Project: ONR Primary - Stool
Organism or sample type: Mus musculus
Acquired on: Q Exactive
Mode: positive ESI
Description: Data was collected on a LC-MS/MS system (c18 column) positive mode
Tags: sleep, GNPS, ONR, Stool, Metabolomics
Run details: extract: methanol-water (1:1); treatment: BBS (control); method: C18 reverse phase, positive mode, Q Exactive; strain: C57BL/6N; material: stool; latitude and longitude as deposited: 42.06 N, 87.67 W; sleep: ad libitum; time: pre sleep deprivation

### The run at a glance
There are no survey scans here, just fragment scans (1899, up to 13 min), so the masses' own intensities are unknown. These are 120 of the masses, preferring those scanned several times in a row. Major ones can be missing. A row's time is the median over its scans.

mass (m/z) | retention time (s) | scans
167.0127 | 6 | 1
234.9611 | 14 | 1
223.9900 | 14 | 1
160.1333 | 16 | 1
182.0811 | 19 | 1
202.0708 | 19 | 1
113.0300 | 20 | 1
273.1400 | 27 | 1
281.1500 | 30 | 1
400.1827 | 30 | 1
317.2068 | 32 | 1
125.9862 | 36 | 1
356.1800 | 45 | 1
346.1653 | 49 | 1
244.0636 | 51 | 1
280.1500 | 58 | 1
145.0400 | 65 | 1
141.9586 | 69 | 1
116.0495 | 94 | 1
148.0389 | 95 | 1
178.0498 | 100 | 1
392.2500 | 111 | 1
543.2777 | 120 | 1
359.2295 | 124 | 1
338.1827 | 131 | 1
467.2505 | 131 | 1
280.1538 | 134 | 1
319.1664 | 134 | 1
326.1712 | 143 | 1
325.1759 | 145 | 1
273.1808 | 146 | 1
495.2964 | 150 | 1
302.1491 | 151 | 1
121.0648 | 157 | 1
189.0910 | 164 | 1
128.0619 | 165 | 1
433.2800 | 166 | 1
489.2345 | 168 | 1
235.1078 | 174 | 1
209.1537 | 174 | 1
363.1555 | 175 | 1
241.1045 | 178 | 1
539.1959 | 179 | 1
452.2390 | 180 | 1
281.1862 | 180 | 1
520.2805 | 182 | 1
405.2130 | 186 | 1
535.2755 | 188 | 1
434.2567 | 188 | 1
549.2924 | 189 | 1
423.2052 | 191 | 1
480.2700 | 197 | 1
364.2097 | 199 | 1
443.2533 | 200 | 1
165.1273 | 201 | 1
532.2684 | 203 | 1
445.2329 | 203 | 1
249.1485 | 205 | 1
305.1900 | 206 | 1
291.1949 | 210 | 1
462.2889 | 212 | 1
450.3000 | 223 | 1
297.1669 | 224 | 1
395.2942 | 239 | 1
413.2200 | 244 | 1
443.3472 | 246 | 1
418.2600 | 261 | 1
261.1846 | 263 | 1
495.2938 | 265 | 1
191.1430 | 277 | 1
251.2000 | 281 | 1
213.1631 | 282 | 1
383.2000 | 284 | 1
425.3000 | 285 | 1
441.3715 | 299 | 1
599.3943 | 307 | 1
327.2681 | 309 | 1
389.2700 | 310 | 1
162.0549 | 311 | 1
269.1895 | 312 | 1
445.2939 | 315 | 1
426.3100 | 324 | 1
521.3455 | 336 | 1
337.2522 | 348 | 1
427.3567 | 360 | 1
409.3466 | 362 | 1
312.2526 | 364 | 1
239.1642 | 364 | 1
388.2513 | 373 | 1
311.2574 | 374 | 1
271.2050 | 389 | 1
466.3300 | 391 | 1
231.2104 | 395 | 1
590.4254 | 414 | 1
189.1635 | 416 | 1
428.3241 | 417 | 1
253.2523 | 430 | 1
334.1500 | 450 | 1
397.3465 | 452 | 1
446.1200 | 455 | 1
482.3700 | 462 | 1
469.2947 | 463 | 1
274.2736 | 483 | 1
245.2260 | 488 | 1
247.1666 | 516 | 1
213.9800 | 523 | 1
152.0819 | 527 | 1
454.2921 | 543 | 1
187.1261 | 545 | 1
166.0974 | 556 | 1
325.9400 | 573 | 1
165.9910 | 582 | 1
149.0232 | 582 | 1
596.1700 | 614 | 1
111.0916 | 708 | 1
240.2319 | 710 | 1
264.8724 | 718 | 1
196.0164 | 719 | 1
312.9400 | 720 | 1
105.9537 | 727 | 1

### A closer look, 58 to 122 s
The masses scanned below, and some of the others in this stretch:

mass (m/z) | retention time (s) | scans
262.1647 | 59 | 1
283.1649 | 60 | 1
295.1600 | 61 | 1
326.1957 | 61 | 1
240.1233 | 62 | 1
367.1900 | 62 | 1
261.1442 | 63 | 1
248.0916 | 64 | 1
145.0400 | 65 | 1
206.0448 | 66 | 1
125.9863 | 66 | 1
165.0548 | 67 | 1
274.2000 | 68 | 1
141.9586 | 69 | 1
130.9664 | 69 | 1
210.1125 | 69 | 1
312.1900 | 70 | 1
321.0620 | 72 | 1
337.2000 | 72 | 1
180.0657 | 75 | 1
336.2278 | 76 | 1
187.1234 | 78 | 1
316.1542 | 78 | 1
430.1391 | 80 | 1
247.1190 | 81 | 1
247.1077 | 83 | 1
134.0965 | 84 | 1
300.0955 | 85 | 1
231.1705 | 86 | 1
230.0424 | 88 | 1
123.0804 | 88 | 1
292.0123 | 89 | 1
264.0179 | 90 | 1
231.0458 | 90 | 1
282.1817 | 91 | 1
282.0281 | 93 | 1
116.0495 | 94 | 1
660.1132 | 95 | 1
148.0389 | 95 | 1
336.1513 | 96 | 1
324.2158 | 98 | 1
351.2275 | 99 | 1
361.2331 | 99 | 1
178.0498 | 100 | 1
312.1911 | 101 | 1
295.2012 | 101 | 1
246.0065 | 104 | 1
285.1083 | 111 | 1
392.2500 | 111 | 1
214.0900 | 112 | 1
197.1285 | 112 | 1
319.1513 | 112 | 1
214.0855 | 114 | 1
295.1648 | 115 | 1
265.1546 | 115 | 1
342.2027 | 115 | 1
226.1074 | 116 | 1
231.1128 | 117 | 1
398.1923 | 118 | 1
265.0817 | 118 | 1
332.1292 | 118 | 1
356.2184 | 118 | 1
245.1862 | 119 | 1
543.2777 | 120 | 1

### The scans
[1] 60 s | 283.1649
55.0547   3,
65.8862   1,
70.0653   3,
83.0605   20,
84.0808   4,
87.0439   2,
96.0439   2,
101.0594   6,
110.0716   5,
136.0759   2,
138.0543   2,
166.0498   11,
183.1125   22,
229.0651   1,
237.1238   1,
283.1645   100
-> Tentative composition C14H23N2O4+. Estimated probability 0.62.
Structure candidates for C14H23N2O4 [M]+, most likely first:
- Cc1n(CCCCC(=O)O)cc[n+]1CCCCC(=O)O (in silico), p=16%
- other, p=84%
Annotated peaks:
- 283.1645 C14H23N2O4+ precursor
- 237.1238 C12H17N2O3+
- 183.1125 C9H15N2O2+
- 166.0498 C8H8NO3+
- 138.0543 C7H8NO2+
- 136.0759 C8H10NO+
- 101.0594 C5H9O2+
- 96.0439 C5H6NO+
- 87.0439 C4H7O2+
- 84.0808 C5H10N+
- 83.0605 C4H7N2+
- 70.0653 C4H8N+
- 55.0547 C4H7+

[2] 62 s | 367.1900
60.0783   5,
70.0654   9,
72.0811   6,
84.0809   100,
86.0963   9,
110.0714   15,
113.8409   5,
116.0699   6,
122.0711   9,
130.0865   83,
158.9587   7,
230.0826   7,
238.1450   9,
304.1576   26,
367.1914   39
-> Low-mass fragments fit 130.0865 C6H12NO2+, 122.0711 C6H8N3+, 116.0699 C5H10NO2+, 110.0714 C5H8N3+, 86.0963 C5H12N+, 84.0809 C5H10N+, 72.0811 C4H10N+, 70.0654 C4H8N+. Commonly read as 84.0809 (lysine or pipecolate immonium), though other structures fit. No confident formula. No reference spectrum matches.

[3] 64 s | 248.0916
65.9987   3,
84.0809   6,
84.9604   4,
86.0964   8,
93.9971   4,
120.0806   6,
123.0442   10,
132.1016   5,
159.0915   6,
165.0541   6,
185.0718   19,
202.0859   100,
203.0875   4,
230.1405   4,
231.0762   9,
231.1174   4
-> C13H14NO4+; most likely C13H13NO4 as [M+H]+. No structure assigned. Estimated probability 0.79.
Structure candidates for C13H13NO4 [M+H]+, most likely first:
- 2-(but-2-ynoylamino)-3-(4-hydroxyphenyl)propanoic acid, CC#CC(=O)NC(Cc1ccc(O)cc1)C(=O)O, p=48%
- other, p=52%
Annotated peaks:
- 202.0859 C12H12NO2+
- 165.0541 C9H9O3+
- 123.0442 C7H7O2+
- 120.0806 C8H10N+
- 84.0809 C5H10N+

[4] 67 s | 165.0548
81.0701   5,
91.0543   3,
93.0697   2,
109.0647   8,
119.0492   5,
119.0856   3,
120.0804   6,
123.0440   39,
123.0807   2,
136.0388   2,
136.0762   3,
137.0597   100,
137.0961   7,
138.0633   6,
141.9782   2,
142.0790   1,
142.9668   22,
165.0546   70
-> The ion is C9H9O3+. Estimated probability 0.97.
Annotated peaks:
- 165.0546 C9H9O3+ precursor
- 137.0597 C8H9O2+
- 123.0440 C7H7O2+
- 119.0492 C8H7O+
- 109.0647 C7H9O+
- 81.0701 C6H9+

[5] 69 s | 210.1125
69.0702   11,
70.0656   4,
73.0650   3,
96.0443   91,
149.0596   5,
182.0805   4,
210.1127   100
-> Tentative composition C11H16NO3+. Estimated probability 0.58.
Structure candidates for C11H15NO3 [M+H]+, most likely first:
- 6-(4-oxo-1-pyridinyl)hexanoic acid, O=C(O)CCCCCn1ccc(=O)cc1, p=11%
- 6-pyridin-3-yloxyhexanoic acid, O=C(O)CCCCCOc1cccnc1, p=5%
- other, p=84%
Annotated peaks:
- 210.1127 C11H16NO3+ precursor
- 149.0596 C9H9O2+
- 96.0443 C5H6NO+
- 69.0702 C5H9+

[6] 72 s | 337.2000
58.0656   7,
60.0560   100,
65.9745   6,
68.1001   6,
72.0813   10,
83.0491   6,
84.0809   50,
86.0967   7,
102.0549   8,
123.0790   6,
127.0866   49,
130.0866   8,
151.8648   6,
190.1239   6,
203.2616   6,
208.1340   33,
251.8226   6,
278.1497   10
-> Low-mass fragments fit 130.0866 C6H12NO2+, 127.0866 C6H11N2O+, 102.0549 C4H8NO2+, 86.0967 C5H12N+, 84.0809 C5H10N+, 83.0491 C5H7O+, 72.0813 C4H10N+, 58.0656 C3H8N+. Commonly read as 84.0809 (lysine or pipecolate immonium), though other structures fit. No confident formula. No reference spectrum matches.

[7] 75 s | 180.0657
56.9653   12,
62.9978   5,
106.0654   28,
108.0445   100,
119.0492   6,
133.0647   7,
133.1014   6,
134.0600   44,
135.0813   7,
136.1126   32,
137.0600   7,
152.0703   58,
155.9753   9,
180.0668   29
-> The ion is C9H10NO3+. Estimated probability 1.00.
Structure candidates, most likely first:
- 2-[2-formyl-5-(hydroxymethyl)pyrrol-1-yl]propanoic acid, CC(C(=O)O)n1c(C=O)ccc1CO as [M+H-H2O]+ (in silico), p=17%
- CC1C(=O)OCc2ccc(C=O)n21 as [M+H]+, p=4%
- other, p=79%
Annotated peaks:
- 180.0668 C9H10NO3+ precursor
- 152.0703 C8H10NO2+
- 137.0600 C8H9O2+
- 134.0600 C8H8NO+
- 119.0492 C8H7O+
- 108.0445 C6H6NO+
- 106.0654 C7H8N+

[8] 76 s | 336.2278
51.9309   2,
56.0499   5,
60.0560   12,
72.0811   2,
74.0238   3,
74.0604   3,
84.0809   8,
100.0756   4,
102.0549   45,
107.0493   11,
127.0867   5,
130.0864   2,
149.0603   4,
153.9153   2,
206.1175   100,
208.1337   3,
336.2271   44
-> C18H30N3O3+; most likely C18H29N3O3 as [M+H]+. No structure assigned. Estimated probability 0.85.
Structure candidates for C18H29N3O3 [M+H]+, most likely first:
- CC(=O)NCCCCNCCCNC(=O)CCc1ccc(O)cc1 (in silico), p=17%
- CC(=O)NCCCNCCCCNC(=O)CCc1ccc(O)cc1 (in silico), p=4%
- other, p=79%
Annotated peaks:
- 336.2271 C18H30N3O3+ precursor
- 206.1175 C12H16NO2+
- 149.0603 C9H9O2+
- 127.0867 C6H11N2O+
- 107.0493 C7H7O+
- 102.0549 C4H8NO2+
- 84.0809 C5H10N+
- 56.0499 C3H6N+

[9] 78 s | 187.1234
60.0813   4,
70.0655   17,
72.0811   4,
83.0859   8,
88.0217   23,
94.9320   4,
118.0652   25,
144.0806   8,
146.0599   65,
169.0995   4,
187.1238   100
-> The ion is C12H15N2+.

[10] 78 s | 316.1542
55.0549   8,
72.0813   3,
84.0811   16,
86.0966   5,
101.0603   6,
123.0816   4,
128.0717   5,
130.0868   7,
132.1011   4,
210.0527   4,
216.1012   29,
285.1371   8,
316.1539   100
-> The ion is C18H22NO4+. Estimated probability 0.95.
Annotated peaks:
- 316.1539 C18H22NO4+ precursor
- 285.1371 C17H19NO3+•
- 216.1012 C13H14NO2+
- 132.1011 C6H14NO2+
- 130.0868 C6H12NO2+
- 101.0603 C5H9O2+
- 86.0966 C5H12N+
- 84.0811 C5H10N+
- 72.0813 C4H10N+
- 55.0549 C4H7+

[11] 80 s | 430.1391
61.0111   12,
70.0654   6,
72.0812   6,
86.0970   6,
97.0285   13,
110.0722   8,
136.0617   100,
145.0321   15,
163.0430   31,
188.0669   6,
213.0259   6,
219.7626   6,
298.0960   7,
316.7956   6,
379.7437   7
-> C16H24N5O7S+; most likely C16H23N5O7S as [M+H]+. No structure assigned. Estimated probability 0.88. Likely class: 5'-deoxyribonucleosides.
Structure candidates for C16H23N5O7S [M+H]+, most likely first:
- CSCC1OC(n2cnc3c(NC4OC(CO)C(O)C4O)ncnc32)C(O)C1O (in silico), p=20%
- other, p=80%
Annotated peaks:
- 213.0259 C6H5N4O5+
- 188.0669 C6H10N3O4+
- 163.0430 C6H11O3S+
- 145.0321 C6H9O2S+
- 136.0617 C5H6N5+
- 110.0722 C5H8N3+
- 97.0285 C5H5O2+
- 86.0970 C5H12N+
- 72.0812 C4H10N+
- 70.0654 C4H8N+
- 61.0111 C2H5S+

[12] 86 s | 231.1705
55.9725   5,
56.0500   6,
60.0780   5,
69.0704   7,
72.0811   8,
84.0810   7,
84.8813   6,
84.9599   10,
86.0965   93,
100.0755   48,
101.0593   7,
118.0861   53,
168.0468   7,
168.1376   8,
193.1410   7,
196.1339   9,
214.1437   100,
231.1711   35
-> C11H23N2O3+; most likely C11H22N2O3 as [M+H]+. No structure assigned. Estimated probability 0.97.
Structure candidates for C11H22N2O3 [M+H]+, most likely first:
- 2-(5-aminopentanoylamino)-4-methylpentanoic acid, CC(C)CC(NC(=O)CCCCN)C(=O)O, p=36%
- other, p=64%
Annotated peaks:
- 231.1711 C11H23N2O3+ precursor
- 214.1437 C11H20NO3+
- 196.1339 C11H18NO2+
- 168.1376 C10H18NO+
- 118.0861 C5H12NO2+
- 101.0593 C5H9O2+
- 100.0755 C5H10NO+
- 86.0965 C5H12N+
- 84.0810 C5H10N+
- 72.0811 C4H10N+
- 69.0704 C5H9+
- 56.0500 C3H6N+

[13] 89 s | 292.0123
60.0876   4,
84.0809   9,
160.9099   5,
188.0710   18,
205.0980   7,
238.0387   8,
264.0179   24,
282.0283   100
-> Neutral losses: CO to 264.0179. Low-mass fragments fit 84.0809 C5H10N+. No confident formula. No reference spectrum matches.

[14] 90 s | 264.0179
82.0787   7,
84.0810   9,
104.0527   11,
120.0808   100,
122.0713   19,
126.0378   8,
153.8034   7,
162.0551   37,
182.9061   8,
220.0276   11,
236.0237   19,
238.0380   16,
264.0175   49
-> Neutral losses: CO to 236.0237, CO2 to 220.0276. No confident formula. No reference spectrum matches.

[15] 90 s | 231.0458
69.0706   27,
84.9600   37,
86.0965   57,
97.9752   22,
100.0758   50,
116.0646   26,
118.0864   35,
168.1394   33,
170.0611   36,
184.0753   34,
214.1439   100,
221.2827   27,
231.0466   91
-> No confident formula. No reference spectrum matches.

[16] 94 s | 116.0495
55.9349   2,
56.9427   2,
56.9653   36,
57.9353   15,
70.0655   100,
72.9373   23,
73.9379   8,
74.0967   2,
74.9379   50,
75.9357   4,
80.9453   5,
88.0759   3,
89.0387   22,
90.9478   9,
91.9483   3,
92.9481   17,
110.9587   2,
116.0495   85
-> Tentative composition C8H6N+. This spectrum alone may not be enough to confirm it. Some main peaks are unassigned, so the spectrum may be mixed.

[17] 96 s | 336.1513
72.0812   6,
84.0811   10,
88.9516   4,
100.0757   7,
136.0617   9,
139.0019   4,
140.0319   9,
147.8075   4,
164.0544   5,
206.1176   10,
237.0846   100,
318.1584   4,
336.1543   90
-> C14H23N3NaO5+; most likely C14H23N3O5 as [M+Na]+. No structure assigned. Estimated probability 0.95.
Annotated peaks:
- 336.1543 C14H23N3NaO5+ precursor
- 237.0846 C9H14N2NaO4+
- 206.1176 C12H16NO2+
- 164.0544 C5H10NO5+
- 140.0319 C4H7NNaO3+
- 100.0757 C5H10NO+
- 84.0811 C5H10N+
- 72.0812 C4H10N+

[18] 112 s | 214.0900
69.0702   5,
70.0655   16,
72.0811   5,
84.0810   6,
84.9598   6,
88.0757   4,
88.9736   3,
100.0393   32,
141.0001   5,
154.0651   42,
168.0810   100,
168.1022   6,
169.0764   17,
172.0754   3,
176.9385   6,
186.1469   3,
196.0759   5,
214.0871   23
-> Probably not a sample metabolite as such: calcium adduct ion, CaC12H16N+. Estimated probability 0.50.

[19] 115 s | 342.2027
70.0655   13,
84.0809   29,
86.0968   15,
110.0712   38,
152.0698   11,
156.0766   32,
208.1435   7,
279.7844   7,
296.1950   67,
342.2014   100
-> Tentative composition C16H28N3O5+. This spectrum alone may not be enough to confirm it. Estimated probability 0.52.
Annotated peaks:
- 342.2014 C16H28N3O5+ precursor
- 208.1435 C11H18N3O+
- 156.0766 C6H10N3O2+
- 152.0698 C8H10NO2+
- 110.0712 C5H8N3+
- 86.0968 C5H12N+
- 84.0809 C5H10N+
- 70.0655 C4H8N+

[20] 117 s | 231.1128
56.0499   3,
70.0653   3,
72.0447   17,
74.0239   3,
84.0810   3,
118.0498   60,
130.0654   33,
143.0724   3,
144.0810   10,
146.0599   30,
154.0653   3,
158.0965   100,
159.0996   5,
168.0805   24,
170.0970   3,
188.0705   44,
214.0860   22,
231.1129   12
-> [M+H]+ of C13H14N2O2, probably Tetrahydroharman-3-carboxylic acid, CC1NC(C(=O)O)Cc2c1[nH]c1ccccc21. Estimated probability 0.86. Likely class: Harmala alkaloids.
Structure candidates for C13H14N2O2 [M+H]+, most likely first:
- Tetrahydroharman-3-carboxylic acid, CC1NC(C(=O)O)Cc2c1[nH]c1ccccc21, p=86%
- other, p=14%
Annotated peaks:
- 231.1129 C13H15N2O2+ precursor
- 214.0860 C13H12NO2+
- 188.0705 C11H10NO2+
- 168.0805 C12H10N+
- 158.0965 C11H12N+
- 146.0599 C9H8NO+
- 144.0810 C10H10N+
- 130.0654 C9H8N+ indolylmethyl (quinolinium)
- 72.0447 C3H6NO+

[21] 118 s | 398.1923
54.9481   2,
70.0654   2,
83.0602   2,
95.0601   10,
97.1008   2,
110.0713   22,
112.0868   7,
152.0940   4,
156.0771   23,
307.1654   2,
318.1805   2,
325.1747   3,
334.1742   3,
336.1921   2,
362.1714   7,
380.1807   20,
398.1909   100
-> Neutral losses: 2 H2O to 362.1714. Ranked ion formulas (unconfirmed): C18H28N3O7+, score 0.83. The first would be C18H27N3O7 as [M+H]+. Under C18H28N3O7+: assigned ions: 380.1807 C18H26N3O6+, 362.1714 C18H24N3O5+, 336.1921 C17H26N3O4+, 325.1747 C16H25N2O5+, 318.1805 C17H24N3O3+, 307.1654 C16H23N2O4+, 156.0771 C6H10N3O2+, 112.0868 C5H10N3+, 110.0713 C5H8N3+, 97.1008 C7H13+, 95.0601 C5H7N2+, 83.0602 C4H7N2+, 70.0654 C4H8N+. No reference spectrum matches. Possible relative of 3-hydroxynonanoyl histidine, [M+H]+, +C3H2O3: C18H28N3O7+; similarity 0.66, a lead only.

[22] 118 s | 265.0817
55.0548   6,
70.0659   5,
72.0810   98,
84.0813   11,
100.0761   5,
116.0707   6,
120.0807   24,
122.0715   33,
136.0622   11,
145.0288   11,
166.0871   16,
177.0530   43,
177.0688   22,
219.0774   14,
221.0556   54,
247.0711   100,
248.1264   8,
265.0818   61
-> Tentative composition C12H13N2O5+. Estimated probability 0.64.
Annotated peaks:
- 265.0818 C12H13N2O5+ precursor
- 247.0711 C12H11N2O4+
- 221.0556 C10H9N2O4+
- 219.0774 C11H11N2O3+
- 166.0871 C9H12NO2+
- 145.0288 C9H5O2+
- 136.0622 C7H8N2O+•
- 120.0807 C8H10N+
- 70.0659 C4H8N+
- 55.0548 C4H7+

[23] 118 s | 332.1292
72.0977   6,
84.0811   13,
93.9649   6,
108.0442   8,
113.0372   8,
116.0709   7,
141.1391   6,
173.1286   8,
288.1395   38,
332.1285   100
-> Neutral losses: CO2 to 288.1395. Low-mass fragments fit 173.1286 C8H17N2O2+, 141.1391 C8H17N2+, 116.0709 C5H10NO2+, 108.0442 C6H6NO+, 84.0811 C5H10N+. Commonly read as 84.0811 (lysine or pipecolate immonium), though other structures fit. No confident formula. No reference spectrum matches.

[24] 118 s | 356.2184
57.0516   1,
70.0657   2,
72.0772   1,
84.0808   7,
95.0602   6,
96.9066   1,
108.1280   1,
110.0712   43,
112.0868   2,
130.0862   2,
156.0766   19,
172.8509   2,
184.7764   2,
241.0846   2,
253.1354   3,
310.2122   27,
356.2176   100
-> C17H30N3O5+; most likely C17H29N3O5 as [M+H]+. No structure assigned. Estimated probability 0.85.
Annotated peaks:
- 356.2176 C17H30N3O5+ precursor
- 310.2122 C16H28N3O3+
- 156.0766 C6H10N3O2+
- 130.0862 C6H12NO2+
- 110.0712 C5H8N3+
- 95.0602 C5H7N2+
- 84.0808 C5H10N+

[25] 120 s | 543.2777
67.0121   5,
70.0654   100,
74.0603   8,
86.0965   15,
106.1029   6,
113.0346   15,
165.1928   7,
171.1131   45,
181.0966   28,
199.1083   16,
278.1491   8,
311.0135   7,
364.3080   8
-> Low-mass fragments fit 171.1131 C8H15N2O2+, 113.0346 C4H5N2O2+, 86.0965 C5H12N+, 74.0603 C3H8NO+, 70.0654 C4H8N+. Commonly read as 70.0654 (proline immonium), though other structures fit. No confident formula. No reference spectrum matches.

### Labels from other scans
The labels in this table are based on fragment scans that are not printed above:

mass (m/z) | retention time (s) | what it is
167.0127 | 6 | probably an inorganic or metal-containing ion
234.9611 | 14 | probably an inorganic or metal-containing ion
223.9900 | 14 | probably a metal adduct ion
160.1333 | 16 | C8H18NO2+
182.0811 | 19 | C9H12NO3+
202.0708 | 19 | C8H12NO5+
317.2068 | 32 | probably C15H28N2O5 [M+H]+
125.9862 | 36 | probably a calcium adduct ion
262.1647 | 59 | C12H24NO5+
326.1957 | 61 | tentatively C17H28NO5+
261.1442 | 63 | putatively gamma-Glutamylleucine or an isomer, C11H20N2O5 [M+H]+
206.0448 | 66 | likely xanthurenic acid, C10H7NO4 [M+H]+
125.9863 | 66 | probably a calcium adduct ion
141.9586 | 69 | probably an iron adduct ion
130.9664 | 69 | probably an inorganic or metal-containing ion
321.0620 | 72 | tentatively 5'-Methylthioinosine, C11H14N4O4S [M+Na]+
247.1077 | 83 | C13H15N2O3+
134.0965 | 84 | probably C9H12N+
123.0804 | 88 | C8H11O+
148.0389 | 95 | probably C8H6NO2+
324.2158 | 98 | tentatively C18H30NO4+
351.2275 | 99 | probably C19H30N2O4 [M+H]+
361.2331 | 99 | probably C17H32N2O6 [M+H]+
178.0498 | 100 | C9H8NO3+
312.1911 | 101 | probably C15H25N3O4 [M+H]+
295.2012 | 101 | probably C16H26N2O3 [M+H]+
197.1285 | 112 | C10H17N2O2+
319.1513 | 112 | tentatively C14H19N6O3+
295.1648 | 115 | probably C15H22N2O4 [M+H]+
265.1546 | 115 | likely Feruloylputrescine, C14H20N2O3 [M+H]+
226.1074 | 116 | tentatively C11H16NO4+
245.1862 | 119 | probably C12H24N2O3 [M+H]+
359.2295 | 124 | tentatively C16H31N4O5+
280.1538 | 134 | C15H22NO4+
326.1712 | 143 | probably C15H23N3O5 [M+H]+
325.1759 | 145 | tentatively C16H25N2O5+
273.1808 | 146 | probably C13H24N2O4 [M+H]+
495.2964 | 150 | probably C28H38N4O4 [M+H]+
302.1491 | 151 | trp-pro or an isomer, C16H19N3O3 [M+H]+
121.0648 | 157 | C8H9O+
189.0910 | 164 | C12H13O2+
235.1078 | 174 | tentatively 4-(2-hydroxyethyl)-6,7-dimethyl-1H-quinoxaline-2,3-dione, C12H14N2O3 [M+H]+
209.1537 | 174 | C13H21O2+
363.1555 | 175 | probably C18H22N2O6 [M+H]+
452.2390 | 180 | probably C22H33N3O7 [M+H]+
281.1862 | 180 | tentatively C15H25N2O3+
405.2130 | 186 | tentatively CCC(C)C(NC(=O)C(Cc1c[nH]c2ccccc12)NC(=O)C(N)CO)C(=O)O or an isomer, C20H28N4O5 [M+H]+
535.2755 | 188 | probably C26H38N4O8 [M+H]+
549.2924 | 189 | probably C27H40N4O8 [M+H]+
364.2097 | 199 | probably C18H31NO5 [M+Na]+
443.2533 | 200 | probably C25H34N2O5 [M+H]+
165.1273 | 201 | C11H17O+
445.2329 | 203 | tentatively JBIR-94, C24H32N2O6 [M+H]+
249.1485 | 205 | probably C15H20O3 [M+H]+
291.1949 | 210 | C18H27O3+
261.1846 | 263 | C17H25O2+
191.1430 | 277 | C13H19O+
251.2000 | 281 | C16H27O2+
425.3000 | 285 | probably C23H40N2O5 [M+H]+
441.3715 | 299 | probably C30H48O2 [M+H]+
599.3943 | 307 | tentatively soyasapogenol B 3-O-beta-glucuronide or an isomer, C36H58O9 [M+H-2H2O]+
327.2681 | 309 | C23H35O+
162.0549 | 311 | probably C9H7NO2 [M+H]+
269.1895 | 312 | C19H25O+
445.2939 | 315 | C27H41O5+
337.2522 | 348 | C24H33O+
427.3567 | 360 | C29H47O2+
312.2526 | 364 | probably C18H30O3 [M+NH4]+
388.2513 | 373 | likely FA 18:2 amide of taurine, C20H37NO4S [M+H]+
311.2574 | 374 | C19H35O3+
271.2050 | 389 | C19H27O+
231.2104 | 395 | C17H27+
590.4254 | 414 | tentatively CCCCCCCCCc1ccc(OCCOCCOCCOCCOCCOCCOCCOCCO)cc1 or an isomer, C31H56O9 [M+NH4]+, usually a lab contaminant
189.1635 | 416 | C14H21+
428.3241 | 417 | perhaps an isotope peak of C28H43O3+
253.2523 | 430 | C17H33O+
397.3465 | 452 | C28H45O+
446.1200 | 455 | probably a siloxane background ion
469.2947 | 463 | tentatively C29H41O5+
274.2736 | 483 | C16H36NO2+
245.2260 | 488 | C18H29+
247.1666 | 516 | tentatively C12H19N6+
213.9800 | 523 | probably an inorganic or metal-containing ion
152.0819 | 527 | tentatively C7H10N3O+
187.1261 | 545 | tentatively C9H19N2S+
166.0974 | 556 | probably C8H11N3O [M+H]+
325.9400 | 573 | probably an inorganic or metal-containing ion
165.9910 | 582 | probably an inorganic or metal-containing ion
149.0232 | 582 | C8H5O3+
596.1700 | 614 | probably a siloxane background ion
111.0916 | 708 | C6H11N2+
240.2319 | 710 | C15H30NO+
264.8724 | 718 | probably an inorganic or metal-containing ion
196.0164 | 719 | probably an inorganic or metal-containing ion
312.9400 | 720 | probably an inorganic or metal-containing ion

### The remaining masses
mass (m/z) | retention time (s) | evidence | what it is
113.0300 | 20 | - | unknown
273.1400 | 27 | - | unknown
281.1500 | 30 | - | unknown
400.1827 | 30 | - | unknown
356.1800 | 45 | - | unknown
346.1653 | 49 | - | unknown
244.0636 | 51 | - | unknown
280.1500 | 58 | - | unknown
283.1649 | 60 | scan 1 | tentatively C14H23N2O4+
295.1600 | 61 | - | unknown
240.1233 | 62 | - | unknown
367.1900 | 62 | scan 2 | unknown
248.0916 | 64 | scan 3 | probably C13H13NO4 [M+H]+
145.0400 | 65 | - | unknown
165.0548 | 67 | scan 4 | C9H9O3+
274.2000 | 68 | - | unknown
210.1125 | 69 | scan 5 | tentatively C11H16NO3+
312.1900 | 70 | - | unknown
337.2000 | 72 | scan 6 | unknown
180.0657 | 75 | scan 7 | C9H10NO3+
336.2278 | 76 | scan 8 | probably C18H29N3O3 [M+H]+
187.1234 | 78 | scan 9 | probably C12H15N2+
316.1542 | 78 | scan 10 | C18H22NO4+
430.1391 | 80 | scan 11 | probably C16H23N5O7S [M+H]+
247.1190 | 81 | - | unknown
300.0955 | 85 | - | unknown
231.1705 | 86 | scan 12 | probably C11H22N2O3 [M+H]+
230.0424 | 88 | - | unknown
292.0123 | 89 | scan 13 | unknown
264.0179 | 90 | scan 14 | unknown
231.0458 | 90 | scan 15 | unknown
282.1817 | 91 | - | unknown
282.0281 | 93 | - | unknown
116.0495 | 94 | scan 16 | tentatively C8H6N+ (the spectrum may be mixed)
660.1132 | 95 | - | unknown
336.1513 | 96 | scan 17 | probably C14H23N3O5 [M+Na]+
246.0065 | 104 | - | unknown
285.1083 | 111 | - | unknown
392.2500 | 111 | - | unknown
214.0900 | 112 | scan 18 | probably a calcium adduct ion
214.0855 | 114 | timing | probably [M+H-NH3]+ of the molecule that gives 231.1128 (likely Tetrahydroharman-3-carboxylic acid)
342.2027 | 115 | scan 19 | tentatively C16H28N3O5+
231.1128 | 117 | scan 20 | likely Tetrahydroharman-3-carboxylic acid, C13H14N2O2 [M+H]+
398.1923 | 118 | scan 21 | unknown
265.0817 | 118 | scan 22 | tentatively C12H13N2O5+
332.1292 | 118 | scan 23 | unknown
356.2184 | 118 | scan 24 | probably C17H29N3O5 [M+H]+
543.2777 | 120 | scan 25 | unknown
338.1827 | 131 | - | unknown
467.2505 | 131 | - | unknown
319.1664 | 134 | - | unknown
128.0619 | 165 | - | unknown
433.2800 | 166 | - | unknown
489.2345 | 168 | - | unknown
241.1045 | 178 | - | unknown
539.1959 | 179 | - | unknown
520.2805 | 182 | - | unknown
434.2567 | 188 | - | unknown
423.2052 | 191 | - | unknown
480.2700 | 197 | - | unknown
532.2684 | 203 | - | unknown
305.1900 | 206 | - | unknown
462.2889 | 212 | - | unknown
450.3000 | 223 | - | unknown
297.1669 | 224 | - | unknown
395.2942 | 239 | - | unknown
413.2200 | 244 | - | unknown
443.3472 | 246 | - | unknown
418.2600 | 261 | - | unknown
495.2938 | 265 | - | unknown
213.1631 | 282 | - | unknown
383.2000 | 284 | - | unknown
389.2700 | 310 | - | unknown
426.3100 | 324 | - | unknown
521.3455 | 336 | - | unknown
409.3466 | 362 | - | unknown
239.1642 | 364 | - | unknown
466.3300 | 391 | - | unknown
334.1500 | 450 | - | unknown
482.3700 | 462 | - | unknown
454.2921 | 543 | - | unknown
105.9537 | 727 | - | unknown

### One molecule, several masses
- At 117 s, 2 masses probably come from one molecule, likely Tetrahydroharman-3-carboxylic acid (C13H14N2O2): 231.1128 [M+H]+ and 214.0855 [M+H-NH3]+.